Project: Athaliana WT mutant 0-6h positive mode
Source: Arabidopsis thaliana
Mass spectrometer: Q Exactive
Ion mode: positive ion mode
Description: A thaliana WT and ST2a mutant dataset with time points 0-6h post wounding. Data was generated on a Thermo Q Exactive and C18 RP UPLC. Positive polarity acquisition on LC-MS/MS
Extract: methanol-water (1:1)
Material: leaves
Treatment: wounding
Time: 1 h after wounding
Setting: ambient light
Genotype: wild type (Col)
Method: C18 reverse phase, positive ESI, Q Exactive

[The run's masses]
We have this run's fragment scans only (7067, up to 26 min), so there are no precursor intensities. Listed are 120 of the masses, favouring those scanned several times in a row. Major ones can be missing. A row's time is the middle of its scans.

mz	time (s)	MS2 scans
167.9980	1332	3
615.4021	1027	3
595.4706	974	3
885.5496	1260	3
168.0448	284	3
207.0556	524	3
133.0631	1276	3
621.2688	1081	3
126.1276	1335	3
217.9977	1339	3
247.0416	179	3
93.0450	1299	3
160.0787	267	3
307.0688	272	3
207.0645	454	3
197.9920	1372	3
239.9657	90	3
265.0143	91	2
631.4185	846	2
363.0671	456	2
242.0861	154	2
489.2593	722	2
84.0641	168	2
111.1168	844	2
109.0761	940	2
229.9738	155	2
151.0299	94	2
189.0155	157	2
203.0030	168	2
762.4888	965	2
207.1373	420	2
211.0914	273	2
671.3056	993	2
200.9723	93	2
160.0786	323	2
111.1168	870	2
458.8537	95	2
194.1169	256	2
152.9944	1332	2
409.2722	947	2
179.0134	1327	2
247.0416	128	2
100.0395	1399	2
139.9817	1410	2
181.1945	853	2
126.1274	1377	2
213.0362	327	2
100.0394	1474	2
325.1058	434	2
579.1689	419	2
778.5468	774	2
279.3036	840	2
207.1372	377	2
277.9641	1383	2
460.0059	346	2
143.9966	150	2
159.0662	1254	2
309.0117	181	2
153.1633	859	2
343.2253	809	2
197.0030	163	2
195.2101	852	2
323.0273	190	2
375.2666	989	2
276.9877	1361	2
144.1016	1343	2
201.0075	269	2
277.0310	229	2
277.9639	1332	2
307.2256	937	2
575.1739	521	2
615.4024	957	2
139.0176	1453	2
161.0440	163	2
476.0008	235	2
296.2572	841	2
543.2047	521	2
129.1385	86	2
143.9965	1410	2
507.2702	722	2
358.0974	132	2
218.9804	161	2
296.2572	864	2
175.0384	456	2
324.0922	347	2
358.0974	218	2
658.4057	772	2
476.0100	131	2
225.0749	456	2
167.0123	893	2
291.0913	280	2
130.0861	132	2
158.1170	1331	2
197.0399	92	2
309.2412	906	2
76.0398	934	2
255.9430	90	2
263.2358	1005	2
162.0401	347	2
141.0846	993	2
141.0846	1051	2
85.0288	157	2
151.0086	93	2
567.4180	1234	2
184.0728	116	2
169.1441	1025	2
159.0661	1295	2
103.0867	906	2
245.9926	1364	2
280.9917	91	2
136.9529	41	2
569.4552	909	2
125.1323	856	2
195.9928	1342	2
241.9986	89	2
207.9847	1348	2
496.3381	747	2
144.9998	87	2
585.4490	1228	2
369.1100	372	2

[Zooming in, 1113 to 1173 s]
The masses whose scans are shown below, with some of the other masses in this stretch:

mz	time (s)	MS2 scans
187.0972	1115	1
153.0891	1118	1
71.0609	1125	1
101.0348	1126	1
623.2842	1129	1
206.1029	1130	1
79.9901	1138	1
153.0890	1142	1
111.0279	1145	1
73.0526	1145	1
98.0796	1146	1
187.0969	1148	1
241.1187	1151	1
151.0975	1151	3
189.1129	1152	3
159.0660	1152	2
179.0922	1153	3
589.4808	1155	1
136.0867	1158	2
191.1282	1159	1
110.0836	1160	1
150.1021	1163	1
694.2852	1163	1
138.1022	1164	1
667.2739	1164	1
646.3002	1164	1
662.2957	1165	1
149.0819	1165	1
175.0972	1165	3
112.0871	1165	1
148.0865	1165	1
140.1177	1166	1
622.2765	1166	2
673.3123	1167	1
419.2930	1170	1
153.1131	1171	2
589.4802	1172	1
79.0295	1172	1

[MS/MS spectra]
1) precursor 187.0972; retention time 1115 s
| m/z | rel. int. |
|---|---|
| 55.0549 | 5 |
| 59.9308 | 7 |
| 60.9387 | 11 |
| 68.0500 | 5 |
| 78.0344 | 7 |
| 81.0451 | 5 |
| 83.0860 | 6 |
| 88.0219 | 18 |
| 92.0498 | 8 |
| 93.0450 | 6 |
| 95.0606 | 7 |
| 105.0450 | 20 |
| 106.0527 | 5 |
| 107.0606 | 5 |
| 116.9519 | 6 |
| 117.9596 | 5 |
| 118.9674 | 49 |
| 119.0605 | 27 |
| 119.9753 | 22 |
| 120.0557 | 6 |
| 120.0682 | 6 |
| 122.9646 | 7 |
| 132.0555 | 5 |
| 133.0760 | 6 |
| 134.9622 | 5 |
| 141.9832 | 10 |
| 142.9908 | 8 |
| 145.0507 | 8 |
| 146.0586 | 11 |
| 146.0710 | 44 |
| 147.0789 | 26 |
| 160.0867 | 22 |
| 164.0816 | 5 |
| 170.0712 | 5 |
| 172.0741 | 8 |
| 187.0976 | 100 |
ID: Losses from the precursor: HCN to 160.0867, C3H6 to 145.0507. Assigned product ions: 146.0710 C8H8N3+, 119.0605 C7H7N2+. Composition C10H11N4+; not identified further.

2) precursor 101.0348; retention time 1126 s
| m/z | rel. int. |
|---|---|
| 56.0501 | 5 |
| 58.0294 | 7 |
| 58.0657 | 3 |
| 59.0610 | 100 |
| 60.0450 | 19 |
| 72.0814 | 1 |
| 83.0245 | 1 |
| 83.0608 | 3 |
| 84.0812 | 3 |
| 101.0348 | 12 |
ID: Ion C3H5N2O2+, likely [M+H]+ of C3H4N2O2; structure open. Some main peaks are unassigned, so the spectrum may be mixed.

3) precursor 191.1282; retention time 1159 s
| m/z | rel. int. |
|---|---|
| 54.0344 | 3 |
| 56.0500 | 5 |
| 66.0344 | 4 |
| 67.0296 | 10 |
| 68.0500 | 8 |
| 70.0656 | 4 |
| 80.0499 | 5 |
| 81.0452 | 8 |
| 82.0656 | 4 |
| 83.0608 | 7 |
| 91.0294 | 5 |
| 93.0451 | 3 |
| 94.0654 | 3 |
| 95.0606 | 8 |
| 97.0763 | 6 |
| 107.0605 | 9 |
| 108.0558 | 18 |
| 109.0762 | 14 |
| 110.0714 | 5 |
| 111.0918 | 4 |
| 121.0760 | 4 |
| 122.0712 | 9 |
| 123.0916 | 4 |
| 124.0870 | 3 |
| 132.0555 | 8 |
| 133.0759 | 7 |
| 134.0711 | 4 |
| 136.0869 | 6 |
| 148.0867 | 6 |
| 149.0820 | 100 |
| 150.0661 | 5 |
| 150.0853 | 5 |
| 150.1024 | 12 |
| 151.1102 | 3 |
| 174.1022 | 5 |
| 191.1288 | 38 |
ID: Losses from the precursor: C3H6 to 149.0820. Fragment formulas: 149.0820 C7H9N4+, 108.0558 C5H6N3+. Ion C10H15N4+, likely [M+H]+ of C10H14N4; structure open.

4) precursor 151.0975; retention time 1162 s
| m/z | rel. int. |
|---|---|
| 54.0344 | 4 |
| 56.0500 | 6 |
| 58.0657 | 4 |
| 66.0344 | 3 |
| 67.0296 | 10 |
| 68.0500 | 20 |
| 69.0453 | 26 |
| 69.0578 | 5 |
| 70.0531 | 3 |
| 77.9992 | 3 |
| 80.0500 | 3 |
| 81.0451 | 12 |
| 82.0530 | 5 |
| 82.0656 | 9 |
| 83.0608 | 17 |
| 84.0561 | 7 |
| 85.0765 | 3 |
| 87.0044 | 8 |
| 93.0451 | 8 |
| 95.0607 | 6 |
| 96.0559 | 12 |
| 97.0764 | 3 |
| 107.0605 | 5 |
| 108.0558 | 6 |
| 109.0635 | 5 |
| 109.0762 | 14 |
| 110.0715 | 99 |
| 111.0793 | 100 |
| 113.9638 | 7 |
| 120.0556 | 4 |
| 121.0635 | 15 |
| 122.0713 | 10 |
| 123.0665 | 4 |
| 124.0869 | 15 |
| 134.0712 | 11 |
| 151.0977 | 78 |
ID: Fragment formulas: 110.0715 C5H8N3+, 69.0453 C3H5N2+. Composition C7H11N4+; not identified further.

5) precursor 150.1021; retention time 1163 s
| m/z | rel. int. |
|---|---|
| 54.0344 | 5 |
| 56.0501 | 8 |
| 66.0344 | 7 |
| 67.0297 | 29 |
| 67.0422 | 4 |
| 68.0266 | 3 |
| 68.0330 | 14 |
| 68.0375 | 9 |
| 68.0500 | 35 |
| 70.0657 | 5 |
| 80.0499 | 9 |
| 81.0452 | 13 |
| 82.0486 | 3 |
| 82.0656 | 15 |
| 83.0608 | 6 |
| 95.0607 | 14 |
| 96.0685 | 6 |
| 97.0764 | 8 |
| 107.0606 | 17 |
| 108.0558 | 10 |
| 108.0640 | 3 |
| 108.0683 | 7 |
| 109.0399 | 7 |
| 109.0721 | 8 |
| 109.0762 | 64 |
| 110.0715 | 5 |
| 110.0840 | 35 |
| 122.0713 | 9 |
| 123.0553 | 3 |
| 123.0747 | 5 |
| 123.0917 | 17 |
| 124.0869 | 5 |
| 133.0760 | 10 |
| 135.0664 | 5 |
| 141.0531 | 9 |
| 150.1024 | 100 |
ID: Fragment formulas: 109.0762 C6H9N2+, 68.0500 C4H6N+. Composition C8H12N3+; not identified further.

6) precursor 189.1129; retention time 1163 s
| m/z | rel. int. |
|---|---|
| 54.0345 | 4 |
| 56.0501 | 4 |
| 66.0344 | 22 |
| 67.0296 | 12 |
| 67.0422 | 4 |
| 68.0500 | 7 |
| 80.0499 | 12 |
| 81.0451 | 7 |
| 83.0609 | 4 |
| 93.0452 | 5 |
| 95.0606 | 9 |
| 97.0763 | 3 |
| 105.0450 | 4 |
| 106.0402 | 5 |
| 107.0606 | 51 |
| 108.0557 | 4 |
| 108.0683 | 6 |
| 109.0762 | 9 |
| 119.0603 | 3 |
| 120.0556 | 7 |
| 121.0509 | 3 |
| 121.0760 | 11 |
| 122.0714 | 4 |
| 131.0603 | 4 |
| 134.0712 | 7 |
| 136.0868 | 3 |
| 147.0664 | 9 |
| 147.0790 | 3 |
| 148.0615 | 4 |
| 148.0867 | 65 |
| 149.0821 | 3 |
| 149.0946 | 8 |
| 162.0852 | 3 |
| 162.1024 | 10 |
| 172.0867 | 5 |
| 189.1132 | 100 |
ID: Assigned ions: 148.0867 C8H10N3+, 107.0606 C6H7N2+, 80.0499 C5H6N+, 66.0344 C4H4N+. Composition C10H13N4+; not identified further.

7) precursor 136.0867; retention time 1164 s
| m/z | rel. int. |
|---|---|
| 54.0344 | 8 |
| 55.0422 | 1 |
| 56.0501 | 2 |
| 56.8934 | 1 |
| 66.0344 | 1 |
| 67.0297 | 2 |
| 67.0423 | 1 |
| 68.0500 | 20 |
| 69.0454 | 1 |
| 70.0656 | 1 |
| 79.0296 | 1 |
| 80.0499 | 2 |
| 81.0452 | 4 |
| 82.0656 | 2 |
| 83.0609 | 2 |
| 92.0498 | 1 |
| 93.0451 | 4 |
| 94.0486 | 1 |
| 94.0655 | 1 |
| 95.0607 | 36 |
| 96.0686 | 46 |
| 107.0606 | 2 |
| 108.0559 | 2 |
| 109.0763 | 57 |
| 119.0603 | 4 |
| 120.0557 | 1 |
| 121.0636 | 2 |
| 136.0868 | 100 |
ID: Fragment formulas: 109.0763 C6H9N2+, 95.0607 C5H7N2+. Composition C7H10N3+; not identified further.

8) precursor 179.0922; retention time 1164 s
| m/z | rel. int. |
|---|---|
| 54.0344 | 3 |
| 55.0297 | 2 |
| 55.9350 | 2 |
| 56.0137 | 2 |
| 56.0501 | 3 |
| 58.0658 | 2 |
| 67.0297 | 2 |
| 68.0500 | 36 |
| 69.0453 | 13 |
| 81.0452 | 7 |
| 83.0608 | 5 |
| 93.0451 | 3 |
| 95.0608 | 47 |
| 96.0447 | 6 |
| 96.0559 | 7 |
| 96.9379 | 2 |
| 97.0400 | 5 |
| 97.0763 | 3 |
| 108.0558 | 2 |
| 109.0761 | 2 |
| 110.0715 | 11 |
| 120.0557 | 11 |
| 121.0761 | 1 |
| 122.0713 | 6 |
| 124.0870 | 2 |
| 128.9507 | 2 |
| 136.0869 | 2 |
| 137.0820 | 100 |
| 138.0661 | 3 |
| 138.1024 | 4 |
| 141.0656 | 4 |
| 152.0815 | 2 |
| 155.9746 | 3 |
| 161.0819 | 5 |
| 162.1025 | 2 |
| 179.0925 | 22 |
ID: Fragment formulas: 137.0820 C6H9N4+, 120.0557 C6H6N3+, 110.0715 C5H8N3+, 95.0608 C5H7N2+, 69.0453 C3H5N2+, 68.0500 C4H6N+. Composition C8H11N4O+; not identified further.

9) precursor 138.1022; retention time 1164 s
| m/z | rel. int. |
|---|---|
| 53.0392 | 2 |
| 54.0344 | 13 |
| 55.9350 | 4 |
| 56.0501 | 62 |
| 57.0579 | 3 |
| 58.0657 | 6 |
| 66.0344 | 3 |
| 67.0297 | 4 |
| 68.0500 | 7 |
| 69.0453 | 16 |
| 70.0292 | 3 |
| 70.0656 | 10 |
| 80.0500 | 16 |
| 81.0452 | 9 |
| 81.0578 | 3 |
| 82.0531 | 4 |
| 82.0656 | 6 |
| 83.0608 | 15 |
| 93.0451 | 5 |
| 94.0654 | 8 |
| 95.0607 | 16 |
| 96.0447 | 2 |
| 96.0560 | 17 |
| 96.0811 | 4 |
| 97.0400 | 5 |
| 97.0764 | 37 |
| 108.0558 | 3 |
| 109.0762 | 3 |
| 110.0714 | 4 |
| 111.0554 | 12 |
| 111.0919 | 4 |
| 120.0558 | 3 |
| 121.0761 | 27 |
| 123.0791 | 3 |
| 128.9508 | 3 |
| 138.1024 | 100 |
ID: Composition C7H12N3+; not identified further.

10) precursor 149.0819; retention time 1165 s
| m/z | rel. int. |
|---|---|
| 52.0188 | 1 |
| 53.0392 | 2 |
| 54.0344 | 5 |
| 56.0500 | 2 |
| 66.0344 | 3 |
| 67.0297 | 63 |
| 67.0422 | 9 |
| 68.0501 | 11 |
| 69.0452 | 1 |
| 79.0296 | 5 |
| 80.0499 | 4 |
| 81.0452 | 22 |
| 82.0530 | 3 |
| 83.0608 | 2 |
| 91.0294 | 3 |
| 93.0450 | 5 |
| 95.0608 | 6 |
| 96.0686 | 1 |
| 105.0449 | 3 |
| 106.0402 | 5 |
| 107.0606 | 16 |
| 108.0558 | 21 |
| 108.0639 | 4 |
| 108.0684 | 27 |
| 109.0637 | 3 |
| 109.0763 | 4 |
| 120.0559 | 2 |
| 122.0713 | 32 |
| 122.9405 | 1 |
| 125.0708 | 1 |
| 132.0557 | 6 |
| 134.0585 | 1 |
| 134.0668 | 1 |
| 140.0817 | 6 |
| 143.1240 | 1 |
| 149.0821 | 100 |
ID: Composition C7H9N4+; not identified further.

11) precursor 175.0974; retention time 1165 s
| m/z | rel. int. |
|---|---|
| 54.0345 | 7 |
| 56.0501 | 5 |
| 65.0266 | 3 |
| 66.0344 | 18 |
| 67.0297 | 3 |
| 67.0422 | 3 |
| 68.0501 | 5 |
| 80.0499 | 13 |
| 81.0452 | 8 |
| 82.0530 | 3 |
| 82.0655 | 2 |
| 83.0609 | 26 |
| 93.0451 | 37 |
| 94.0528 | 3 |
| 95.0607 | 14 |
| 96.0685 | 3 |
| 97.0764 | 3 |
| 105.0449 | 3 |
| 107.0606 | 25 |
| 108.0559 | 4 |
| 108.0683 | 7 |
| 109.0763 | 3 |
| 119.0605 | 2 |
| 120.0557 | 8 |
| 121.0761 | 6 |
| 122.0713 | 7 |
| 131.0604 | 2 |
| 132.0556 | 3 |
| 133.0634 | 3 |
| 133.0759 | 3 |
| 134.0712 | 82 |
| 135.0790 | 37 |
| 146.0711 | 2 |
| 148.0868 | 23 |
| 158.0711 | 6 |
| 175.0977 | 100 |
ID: Assigned product ions: 148.0868 C8H10N3+, 134.0712 C7H8N3+, 107.0606 C6H7N2+, 93.0451 C5H5N2+, 83.0609 C4H7N2+, 66.0344 C4H4N+. Composition C9H11N4+; not identified further.

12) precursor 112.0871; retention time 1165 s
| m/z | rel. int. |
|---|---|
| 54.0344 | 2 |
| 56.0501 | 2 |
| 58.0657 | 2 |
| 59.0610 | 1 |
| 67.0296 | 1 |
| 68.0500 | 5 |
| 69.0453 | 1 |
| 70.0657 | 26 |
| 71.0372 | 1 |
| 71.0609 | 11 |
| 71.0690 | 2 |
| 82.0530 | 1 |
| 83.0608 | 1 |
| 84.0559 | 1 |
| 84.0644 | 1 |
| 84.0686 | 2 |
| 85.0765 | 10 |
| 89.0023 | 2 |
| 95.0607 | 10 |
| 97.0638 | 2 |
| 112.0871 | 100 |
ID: Assigned ions: 71.0609 C3H7N2+, 70.0657 C4H8N+. Composition C5H10N3+; not identified further.

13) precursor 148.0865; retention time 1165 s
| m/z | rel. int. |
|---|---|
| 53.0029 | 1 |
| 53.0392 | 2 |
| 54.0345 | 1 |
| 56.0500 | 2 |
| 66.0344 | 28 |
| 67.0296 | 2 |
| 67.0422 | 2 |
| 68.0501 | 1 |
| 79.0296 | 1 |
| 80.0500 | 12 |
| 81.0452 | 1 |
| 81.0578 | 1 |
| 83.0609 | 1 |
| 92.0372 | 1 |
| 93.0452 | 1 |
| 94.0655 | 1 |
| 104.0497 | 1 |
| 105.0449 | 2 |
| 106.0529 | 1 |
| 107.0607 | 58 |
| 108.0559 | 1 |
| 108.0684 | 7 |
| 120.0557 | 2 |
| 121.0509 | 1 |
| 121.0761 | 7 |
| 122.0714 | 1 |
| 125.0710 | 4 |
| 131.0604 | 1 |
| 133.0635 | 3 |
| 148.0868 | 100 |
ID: Fragment formulas: 121.0761 C7H9N2+, 107.0607 C6H7N2+, 80.0500 C5H6N+, 66.0344 C4H4N+. Composition C8H10N3+; not identified further.

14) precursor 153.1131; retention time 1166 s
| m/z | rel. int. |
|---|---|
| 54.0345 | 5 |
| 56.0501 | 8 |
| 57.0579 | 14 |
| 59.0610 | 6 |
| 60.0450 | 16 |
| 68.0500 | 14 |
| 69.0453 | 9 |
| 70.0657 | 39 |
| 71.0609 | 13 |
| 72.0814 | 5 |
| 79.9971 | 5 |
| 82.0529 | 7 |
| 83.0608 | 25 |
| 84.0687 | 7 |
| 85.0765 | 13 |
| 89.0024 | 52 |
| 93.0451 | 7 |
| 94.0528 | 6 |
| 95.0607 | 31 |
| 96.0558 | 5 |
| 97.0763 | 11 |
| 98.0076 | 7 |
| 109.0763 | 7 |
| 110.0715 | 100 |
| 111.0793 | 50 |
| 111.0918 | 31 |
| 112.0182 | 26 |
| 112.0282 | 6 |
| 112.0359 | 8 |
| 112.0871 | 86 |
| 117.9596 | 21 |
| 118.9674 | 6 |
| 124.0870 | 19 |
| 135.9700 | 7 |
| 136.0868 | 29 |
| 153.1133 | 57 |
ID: Assigned ions: 112.0871 C5H10N3+, 110.0715 C5H8N3+, 70.0657 C4H8N+. Composition C7H13N4+; not identified further.

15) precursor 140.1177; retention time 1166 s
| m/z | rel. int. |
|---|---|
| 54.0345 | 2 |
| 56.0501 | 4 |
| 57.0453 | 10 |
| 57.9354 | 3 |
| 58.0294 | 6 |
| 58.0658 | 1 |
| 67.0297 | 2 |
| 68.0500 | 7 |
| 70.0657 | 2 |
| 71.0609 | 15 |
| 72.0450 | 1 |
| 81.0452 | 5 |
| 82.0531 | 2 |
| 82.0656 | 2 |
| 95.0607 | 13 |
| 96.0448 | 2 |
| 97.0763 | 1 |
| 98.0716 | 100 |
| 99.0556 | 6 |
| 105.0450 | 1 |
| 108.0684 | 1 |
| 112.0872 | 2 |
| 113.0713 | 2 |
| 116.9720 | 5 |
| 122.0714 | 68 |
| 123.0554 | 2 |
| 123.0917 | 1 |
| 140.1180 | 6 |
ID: Fragment formulas: 98.0716 C4H8N3+, 95.0607 C5H7N2+, 71.0609 C3H7N2+, 57.0453 C2H5N2+. Composition C7H14N3+; not identified further.

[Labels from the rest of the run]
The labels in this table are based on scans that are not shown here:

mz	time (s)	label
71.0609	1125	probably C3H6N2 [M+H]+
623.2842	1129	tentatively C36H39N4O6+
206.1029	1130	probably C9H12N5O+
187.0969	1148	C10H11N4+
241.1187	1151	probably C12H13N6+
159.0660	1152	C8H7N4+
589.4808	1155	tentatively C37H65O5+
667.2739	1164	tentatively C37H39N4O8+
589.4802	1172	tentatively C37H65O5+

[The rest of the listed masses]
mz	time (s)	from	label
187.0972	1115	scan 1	C10H11N4+
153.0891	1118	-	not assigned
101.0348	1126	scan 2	probably C3H4N2O2 [M+H]+ (the spectrum may be mixed)
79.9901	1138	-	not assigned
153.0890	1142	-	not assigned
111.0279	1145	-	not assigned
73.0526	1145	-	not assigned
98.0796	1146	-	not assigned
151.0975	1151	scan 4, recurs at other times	C7H11N4+ (perhaps background, or a peak's tail)
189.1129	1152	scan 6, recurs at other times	C10H13N4+ (perhaps background, or a peak's tail)
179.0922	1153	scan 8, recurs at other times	C8H11N4O+ (perhaps background, or a peak's tail)
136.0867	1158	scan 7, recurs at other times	C7H10N3+ (perhaps background, or a peak's tail)
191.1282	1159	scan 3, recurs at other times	probably C10H14N4 [M+H]+ (perhaps background, or a peak's tail)
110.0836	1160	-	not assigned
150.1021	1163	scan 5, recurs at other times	C8H12N3+ (perhaps background, or a peak's tail)
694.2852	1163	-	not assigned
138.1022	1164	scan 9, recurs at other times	C7H12N3+ (perhaps background, or a peak's tail)
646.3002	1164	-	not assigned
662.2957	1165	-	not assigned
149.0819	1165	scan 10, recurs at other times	C7H9N4+ (perhaps background, or a peak's tail)
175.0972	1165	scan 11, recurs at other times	C9H11N4+ (perhaps background, or a peak's tail)
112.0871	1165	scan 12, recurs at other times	C5H10N3+ (perhaps background, or a peak's tail)
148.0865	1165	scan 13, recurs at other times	C8H10N3+ (perhaps background, or a peak's tail)
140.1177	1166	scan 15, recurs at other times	C7H14N3+ (perhaps background, or a peak's tail)
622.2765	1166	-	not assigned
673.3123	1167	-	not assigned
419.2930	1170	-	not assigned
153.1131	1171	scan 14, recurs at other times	C7H13N4+ (perhaps background, or a peak's tail)
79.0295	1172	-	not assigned